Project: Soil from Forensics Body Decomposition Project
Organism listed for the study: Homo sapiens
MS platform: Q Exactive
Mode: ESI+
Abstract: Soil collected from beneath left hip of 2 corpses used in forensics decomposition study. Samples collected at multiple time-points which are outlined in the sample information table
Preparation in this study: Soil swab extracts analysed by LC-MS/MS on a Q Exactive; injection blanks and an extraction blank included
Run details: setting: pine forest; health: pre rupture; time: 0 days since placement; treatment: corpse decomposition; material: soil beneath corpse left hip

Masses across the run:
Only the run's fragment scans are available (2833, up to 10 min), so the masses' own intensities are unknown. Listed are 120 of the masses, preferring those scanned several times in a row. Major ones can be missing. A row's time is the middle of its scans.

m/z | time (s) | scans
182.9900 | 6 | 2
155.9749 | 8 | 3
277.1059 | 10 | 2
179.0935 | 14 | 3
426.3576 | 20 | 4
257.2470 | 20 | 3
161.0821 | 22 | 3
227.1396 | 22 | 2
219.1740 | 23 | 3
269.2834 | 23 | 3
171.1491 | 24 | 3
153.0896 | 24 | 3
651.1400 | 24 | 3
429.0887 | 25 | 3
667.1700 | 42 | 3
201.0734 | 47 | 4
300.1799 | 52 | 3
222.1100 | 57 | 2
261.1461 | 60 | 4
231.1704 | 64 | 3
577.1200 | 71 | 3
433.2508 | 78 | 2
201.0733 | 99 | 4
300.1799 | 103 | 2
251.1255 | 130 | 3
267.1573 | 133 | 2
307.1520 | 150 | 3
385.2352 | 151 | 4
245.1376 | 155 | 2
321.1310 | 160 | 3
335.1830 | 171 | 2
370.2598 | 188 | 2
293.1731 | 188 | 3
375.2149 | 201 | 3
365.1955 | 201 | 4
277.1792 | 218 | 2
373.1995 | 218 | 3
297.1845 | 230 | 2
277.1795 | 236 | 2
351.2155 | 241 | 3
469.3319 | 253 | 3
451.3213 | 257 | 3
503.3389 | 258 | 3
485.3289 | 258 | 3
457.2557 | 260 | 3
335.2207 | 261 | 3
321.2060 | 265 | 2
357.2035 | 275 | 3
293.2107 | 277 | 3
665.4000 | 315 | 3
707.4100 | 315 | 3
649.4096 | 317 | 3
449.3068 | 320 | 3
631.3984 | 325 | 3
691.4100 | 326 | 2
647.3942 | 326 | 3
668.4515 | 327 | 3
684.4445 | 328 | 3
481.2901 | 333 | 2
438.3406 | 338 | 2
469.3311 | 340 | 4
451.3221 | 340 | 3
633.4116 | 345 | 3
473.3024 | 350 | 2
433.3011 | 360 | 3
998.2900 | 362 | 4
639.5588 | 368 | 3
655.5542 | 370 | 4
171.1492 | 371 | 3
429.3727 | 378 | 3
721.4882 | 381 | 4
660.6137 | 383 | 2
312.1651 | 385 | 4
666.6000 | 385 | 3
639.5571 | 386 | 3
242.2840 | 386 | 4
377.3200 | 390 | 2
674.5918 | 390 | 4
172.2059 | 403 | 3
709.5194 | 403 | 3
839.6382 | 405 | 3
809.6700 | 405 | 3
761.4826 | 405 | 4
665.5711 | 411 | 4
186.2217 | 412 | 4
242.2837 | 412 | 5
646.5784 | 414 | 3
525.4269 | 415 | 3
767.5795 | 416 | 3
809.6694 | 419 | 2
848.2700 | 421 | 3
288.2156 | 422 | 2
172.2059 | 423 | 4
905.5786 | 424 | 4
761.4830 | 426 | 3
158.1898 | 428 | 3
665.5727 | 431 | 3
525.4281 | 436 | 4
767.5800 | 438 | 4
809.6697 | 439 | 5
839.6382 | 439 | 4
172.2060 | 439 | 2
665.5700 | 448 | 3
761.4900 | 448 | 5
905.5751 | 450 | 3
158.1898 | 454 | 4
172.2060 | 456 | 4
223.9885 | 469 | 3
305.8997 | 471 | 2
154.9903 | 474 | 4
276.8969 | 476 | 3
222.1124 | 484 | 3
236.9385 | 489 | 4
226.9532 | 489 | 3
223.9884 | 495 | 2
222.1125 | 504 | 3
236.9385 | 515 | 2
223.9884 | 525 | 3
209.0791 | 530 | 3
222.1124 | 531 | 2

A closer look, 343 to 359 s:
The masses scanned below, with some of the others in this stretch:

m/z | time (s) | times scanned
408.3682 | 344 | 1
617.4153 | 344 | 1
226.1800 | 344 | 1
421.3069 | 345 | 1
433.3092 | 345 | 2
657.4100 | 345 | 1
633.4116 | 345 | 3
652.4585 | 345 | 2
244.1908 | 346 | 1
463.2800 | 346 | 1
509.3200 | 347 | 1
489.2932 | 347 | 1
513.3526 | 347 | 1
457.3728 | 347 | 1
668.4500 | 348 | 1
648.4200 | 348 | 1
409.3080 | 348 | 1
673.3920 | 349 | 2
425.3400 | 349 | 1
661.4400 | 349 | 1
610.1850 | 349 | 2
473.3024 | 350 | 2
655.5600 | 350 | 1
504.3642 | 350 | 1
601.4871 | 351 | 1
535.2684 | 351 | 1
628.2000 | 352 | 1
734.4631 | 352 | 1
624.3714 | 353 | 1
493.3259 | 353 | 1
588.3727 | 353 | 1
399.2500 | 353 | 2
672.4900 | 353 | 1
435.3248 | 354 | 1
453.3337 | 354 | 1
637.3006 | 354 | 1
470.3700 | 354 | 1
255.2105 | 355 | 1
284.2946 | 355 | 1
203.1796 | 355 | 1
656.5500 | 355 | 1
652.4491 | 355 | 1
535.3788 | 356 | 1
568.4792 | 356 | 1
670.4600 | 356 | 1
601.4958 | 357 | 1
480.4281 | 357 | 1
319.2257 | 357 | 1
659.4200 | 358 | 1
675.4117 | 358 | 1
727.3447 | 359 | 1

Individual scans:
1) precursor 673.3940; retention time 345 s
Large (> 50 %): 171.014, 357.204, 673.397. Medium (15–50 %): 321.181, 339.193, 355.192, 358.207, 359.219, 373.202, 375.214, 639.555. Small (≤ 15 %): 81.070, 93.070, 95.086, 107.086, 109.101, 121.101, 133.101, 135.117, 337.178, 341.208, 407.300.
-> By mass alone: 135.117 C10H15+, 109.101 C8H13+, 107.086 C8H11+, 95.086 C7H11+, 93.070 C7H9+, 81.070 C6H9+.

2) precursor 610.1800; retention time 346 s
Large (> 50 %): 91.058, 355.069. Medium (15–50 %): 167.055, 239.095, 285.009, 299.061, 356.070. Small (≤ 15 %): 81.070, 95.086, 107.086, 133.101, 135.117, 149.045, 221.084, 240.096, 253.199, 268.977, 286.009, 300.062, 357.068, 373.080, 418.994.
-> Reads as siloxane background ion. Confidence 0.95.

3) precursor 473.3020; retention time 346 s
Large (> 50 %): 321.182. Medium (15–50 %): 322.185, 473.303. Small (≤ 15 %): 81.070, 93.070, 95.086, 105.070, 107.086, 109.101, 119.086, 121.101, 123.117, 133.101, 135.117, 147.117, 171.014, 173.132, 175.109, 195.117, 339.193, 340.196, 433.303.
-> Ion formula C30H42NaO3+; adduct and structure open. Another ion of the same compound would help confirm this. Confidence 0.97.
Peak formulas, by exact mass:
- 473.303 C30H42NaO3+ precursor
- 339.193 C20H28NaO3+
- 321.182 C20H26NaO2+
- 195.117 C15H15+
- 175.109 C10H16NaO+
- 109.101 C8H13+
- 95.086 C7H11+
- 93.070 C7H9+
- 81.070 C6H9+

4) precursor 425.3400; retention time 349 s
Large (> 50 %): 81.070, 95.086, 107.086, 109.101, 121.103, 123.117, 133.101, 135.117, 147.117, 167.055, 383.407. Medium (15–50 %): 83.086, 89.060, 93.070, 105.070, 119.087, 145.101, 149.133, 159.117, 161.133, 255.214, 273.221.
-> By mass alone: 161.133 C12H17+, 159.117 C12H15+, 149.133 C11H17+, 147.117 C11H15+, 145.101 C11H13+, 135.117 C10H15+, 123.117 C9H15+, 109.101 C8H13+, 107.086 C8H11+, 105.070 C8H9+, 95.086 C7H11+, 93.070 C7H9+, 89.060 C4H9O2+, 83.086 C6H11+, 81.070 C6H9+. Often a marker: 89.060 (polyethylene glycol unit); isomers are possible.

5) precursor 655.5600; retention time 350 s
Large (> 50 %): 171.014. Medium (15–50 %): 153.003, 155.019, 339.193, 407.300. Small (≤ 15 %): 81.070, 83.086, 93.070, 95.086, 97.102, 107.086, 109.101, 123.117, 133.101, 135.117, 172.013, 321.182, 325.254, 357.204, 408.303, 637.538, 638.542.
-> By mass alone: 135.117 C10H15+, 123.117 C9H15+, 109.101 C8H13+, 107.086 C8H11+, 97.102 C7H13+, 95.086 C7H11+, 93.070 C7H9+, 83.086 C6H11+, 81.070 C6H9+.

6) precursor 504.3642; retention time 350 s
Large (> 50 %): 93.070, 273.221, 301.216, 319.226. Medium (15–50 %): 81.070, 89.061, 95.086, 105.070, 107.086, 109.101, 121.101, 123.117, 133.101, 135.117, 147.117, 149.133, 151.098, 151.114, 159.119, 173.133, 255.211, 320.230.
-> By mass alone: 173.133 C13H17+, 149.133 C11H17+, 147.117 C11H15+, 135.117 C10H15+, 123.117 C9H15+, 109.101 C8H13+, 107.086 C8H11+, 105.070 C8H9+, 95.086 C7H11+, 93.070 C7H9+, 81.070 C6H9+.

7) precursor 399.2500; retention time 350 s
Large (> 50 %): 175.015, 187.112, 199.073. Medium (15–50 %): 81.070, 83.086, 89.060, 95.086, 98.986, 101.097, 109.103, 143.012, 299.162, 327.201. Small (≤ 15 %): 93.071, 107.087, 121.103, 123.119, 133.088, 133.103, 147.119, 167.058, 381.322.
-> Tentatively Tri(butoxyethyl)phosphate, CCCCOCCOP(=O)(OCCOCCCC)OCCOCCCC (C18H39O7P, [M+H]+). Confidence 0.58.
Chance of each structure for C18H39O7P [M+H]+:
- 58% Tri(butoxyethyl)phosphate, CCCCOCCOP(=O)(OCCOCCCC)OCCOCCCC
- 42% other
Peak formulas, by exact mass:
- 299.162 C12H28O6P+
- 199.073 C6H16O5P+
- 187.112 C13H15O+
- 175.015 C6H8O4P+
- 101.097 C6H13O+
- 95.086 C7H11+
- 89.060 C4H9O2+
- 83.086 C6H11+
- 81.070 C6H9+

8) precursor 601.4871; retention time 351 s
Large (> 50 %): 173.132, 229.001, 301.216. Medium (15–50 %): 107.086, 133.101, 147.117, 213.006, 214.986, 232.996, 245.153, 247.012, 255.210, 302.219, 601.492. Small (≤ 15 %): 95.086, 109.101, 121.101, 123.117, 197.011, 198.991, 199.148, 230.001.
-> By mass alone: 173.132 C13H17+, 147.117 C11H15+, 123.117 C9H15+, 109.101 C8H13+, 107.086 C8H11+, 95.086 C7H11+.

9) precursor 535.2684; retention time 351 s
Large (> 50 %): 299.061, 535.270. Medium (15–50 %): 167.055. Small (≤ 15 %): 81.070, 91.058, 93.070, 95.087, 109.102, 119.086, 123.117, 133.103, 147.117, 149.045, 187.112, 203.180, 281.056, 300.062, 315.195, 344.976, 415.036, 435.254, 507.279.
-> By mass alone: 147.117 C11H15+, 123.117 C9H15+, 119.086 C9H11+, 109.102 C8H13+, 93.070 C7H9+, 81.070 C6H9+.

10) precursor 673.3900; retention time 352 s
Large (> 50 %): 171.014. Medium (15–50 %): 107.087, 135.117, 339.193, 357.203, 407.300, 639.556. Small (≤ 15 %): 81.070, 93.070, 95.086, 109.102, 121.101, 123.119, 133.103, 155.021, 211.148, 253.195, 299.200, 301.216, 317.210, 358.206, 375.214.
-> By mass alone: 135.117 C10H15+, 109.102 C8H13+, 95.086 C7H11+, 93.070 C7H9+, 81.070 C6H9+.

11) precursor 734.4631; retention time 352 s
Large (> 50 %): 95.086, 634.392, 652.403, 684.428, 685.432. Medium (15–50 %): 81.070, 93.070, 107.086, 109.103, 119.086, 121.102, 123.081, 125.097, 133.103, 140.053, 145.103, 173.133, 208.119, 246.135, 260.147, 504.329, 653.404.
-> By mass alone: 173.133 C13H17+, 125.097 C8H13O+, 123.081 C8H11O+, 119.086 C9H11+, 107.086 C8H11+, 95.086 C7H11+, 93.070 C7H9+, 81.070 C6H9+.

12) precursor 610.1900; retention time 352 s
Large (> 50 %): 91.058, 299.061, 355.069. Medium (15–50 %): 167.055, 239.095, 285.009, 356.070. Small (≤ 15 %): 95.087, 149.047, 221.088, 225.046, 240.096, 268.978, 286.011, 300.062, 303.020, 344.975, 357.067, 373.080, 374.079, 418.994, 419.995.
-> Reads as siloxane background ion. Confidence 0.95.

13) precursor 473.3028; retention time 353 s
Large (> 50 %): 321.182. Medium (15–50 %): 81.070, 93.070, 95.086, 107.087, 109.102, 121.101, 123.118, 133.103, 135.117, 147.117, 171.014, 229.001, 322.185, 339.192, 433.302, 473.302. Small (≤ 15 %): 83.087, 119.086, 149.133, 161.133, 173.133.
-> Ion formula probably C30H42NaO3+. Another ion of the same compound would help confirm this. Confidence 0.89.
Peak formulas, by exact mass:
- 473.302 C30H42NaO3+ precursor
- 339.192 C20H28NaO3+
- 321.182 C20H26NaO2+
- 173.133 C13H17+
- 161.133 C12H17+
- 149.133 C11H17+
- 147.117 C11H15+
- 135.117 C10H15+
- 119.086 C9H11+
- 109.102 C8H13+
- 95.086 C7H11+
- 93.070 C7H9+
- 81.070 C6H9+

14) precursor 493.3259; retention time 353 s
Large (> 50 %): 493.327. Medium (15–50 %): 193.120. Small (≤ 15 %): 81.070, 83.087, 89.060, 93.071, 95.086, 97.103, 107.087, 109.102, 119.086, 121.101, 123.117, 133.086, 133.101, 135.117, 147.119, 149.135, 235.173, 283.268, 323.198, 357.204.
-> By mass alone: 135.117 C10H15+, 123.117 C9H15+, 119.086 C9H11+, 109.102 C8H13+, 95.086 C7H11+, 89.060 C4H9O2+, 81.070 C6H9+. Often a marker: 89.060 (polyethylene glycol unit); isomers are possible.

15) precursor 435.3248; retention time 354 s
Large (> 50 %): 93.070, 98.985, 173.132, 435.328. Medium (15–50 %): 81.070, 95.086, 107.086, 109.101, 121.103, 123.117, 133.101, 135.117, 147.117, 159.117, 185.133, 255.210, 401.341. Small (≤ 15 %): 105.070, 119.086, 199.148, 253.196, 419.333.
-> Ion formula C30H43O2+; adduct and structure open. Confidence 0.91. Class: Prenol lipids.
Peak formulas, by exact mass:
- 435.328 C30H43O2+ precursor
- 255.210 C19H27+
- 253.196 C19H25+
- 199.148 C15H19+
- 185.133 C14H17+
- 173.132 C13H17+
- 159.117 C12H15+
- 147.117 C11H15+
- 135.117 C10H15+
- 123.117 C9H15+
- 119.086 C9H11+
- 109.101 C8H13+
- 107.086 C8H11+
- 105.070 C8H9+
- 95.086 C7H11+
- 93.070 C7H9+
- 81.070 C6H9+

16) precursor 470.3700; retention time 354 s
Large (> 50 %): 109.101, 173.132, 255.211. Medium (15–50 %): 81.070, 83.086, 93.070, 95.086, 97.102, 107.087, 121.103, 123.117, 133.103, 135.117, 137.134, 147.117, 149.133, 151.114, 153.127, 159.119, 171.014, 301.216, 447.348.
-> By mass alone: 173.132 C13H17+, 149.133 C11H17+, 147.117 C11H15+, 135.117 C10H15+, 123.117 C9H15+, 109.101 C8H13+, 97.102 C7H13+, 95.086 C7H11+, 93.070 C7H9+, 83.086 C6H11+, 81.070 C6H9+.

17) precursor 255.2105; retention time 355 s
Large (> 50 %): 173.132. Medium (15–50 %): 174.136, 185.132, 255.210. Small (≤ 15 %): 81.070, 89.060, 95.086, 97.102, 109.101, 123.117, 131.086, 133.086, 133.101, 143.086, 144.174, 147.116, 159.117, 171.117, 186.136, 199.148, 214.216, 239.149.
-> Ion formula C19H27+; adduct and structure open. Confidence 1.00.
Chance of each structure:
- 20% 18-Norabieta-8,11,13-trien-4-ol, CC(C)c1ccc2c(c1)CCC1C(C)(O)CCCC21C as [M+H-H2O]+
- 17% C=C1CCCC2(C)c3ccc(C(C)C)cc3CCC12 as [M+H]+
- 4% CC1=CCC2(C)c3ccc(C(C)C)cc3CCC2C1 as [M+H]+
- 59% other
Peak formulas, by exact mass:
- 255.210 C19H27+ precursor
- 199.148 C15H19+ loss of C4H8
- 185.132 C14H17+ loss of C5H10
- 173.132 C13H17+ loss of C6H10
- 159.117 C12H15+ loss of C7H12
- 131.086 C10H11+
- 123.117 C9H15+
- 109.101 C8H13+
- 95.086 C7H11+
- 81.070 C6H9+

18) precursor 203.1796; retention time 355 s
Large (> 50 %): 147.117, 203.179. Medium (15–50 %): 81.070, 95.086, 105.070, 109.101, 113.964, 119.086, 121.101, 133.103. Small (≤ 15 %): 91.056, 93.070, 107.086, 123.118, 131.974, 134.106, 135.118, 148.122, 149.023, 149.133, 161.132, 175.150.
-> Ion formula C15H23+; adduct and structure open. Confidence 1.00.
Peak formulas, by exact mass:
- 203.179 C15H23+ precursor
- 161.132 C12H17+ loss of C3H6
- 149.133 C11H17+ loss of C4H6
- 147.117 C11H15+ loss of C4H8
- 119.086 C9H11+ loss of C6H12
- 109.101 C8H13+ loss of C7H10
- 107.086 C8H11+ loss of C7H12
- 105.070 C8H9+ loss of C7H14
- 95.086 C7H11+
- 93.070 C7H9+
- 81.070 C6H9+

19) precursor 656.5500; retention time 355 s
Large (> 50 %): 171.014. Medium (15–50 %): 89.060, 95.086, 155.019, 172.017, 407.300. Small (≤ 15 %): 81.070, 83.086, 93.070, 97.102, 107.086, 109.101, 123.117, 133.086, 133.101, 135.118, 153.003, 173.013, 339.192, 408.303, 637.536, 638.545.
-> By mass alone: 123.117 C9H15+, 109.101 C8H13+, 107.086 C8H11+, 97.102 C7H13+, 95.086 C7H11+, 93.070 C7H9+, 89.060 C4H9O2+, 83.086 C6H11+, 81.070 C6H9+. Often a marker: 89.060 (polyethylene glycol unit); isomers are possible.

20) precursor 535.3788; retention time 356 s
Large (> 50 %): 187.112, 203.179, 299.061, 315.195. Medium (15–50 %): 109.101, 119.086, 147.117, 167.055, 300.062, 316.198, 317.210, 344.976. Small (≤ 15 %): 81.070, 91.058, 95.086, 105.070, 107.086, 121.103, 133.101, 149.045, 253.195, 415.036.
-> By mass alone: 147.117 C11H15+, 119.086 C9H11+, 109.101 C8H13+, 107.086 C8H11+, 105.070 C8H9+, 95.086 C7H11+, 81.070 C6H9+.

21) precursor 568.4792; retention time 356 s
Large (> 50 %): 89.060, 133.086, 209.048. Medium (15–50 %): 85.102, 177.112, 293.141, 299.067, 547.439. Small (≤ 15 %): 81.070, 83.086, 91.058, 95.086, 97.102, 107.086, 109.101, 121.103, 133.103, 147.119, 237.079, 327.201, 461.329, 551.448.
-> Ion formula probably C30H66NO8+. This spectrum alone may not be enough to confirm it.

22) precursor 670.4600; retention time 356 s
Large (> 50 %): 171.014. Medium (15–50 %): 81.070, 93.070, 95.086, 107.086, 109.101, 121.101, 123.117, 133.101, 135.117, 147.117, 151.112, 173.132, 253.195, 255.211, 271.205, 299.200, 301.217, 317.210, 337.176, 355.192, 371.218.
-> By mass alone: 173.132 C13H17+, 151.112 C10H15O+, 147.117 C11H15+, 135.117 C10H15+, 123.117 C9H15+, 109.101 C8H13+, 107.086 C8H11+, 95.086 C7H11+, 93.070 C7H9+, 81.070 C6H9+.

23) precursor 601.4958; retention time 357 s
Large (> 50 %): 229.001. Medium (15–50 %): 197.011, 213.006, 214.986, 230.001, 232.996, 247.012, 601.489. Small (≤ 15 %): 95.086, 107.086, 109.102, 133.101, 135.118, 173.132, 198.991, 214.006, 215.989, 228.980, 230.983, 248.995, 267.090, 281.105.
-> By mass alone: 173.132 C13H17+, 109.102 C8H13+, 107.086 C8H11+, 95.086 C7H11+.

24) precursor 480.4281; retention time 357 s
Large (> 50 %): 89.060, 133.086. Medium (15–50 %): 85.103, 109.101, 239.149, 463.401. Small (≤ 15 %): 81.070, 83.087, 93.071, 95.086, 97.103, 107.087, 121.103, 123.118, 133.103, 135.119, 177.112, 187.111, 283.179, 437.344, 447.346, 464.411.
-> Tentatively 2-[2-[2-[2-(2-hexadecoxyethoxy)ethoxy]ethoxy]ethoxy]ethanol, CCCCCCCCCCCCCCCCOCCOCCOCCOCCOCCO or a related isomer (C26H54O6, [M+NH4]+). Confidence 0.52. Class: Organooxygen compounds.
Chance of each structure for C26H54O6 [M+NH4]+:
- 34% 2-[2-[2-[2-(2-hexadecoxyethoxy)ethoxy]ethoxy]ethoxy]ethanol, CCCCCCCCCCCCCCCCOCCOCCOCCOCCOCCO
- 66% other
Peak formulas, by exact mass:
- 463.401 C26H55O6+ loss of NH3
- 239.149 C10H23O6+
- 109.101 C8H13+
- 95.086 C7H11+
- 81.070 C6H9+

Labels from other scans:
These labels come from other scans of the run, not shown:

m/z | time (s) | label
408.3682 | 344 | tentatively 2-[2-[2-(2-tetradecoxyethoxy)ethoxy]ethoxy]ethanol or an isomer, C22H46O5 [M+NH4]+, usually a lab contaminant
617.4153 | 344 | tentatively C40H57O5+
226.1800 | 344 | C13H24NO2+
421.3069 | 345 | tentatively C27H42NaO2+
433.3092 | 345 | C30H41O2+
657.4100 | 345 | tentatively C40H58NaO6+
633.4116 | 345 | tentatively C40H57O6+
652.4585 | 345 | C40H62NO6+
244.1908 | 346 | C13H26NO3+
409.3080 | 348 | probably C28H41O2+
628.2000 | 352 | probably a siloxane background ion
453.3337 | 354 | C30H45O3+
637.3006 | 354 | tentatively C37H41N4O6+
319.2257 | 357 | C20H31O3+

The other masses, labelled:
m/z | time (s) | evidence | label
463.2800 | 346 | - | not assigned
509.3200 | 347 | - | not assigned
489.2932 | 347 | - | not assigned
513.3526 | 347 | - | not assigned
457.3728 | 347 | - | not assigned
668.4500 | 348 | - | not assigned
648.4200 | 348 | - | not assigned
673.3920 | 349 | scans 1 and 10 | not assigned
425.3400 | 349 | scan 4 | not assigned
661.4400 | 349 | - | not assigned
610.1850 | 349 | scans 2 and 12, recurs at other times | probably a siloxane background ion (perhaps background, or a peak's tail)
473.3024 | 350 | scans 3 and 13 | probably C30H42NaO3+
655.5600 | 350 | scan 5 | not assigned
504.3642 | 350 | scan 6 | not assigned
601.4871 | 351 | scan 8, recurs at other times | not assigned (perhaps background, or a peak's tail)
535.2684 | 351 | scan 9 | not assigned
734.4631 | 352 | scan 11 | not assigned
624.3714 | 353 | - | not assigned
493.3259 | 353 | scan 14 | not assigned
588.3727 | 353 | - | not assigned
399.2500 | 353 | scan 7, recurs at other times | tentatively Tri(butoxyethyl)phosphate, C18H39O7P [M+H]+, usually a lab contaminant (perhaps background, or a peak's tail)
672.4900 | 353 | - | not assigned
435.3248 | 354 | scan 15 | C30H43O2+
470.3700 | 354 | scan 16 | not assigned
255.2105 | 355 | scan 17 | C19H27+
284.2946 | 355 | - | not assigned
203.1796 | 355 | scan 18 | C15H23+
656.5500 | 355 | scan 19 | not assigned
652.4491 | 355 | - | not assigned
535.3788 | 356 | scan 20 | not assigned
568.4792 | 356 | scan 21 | tentatively C30H66NO8+
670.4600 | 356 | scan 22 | not assigned
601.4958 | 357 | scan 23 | not assigned
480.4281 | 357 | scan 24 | tentatively 2-[2-[2-[2-(2-hexadecoxyethoxy)ethoxy]ethoxy]ethoxy]ethanol or an isomer, C26H54O6 [M+NH4]+, usually a lab contaminant
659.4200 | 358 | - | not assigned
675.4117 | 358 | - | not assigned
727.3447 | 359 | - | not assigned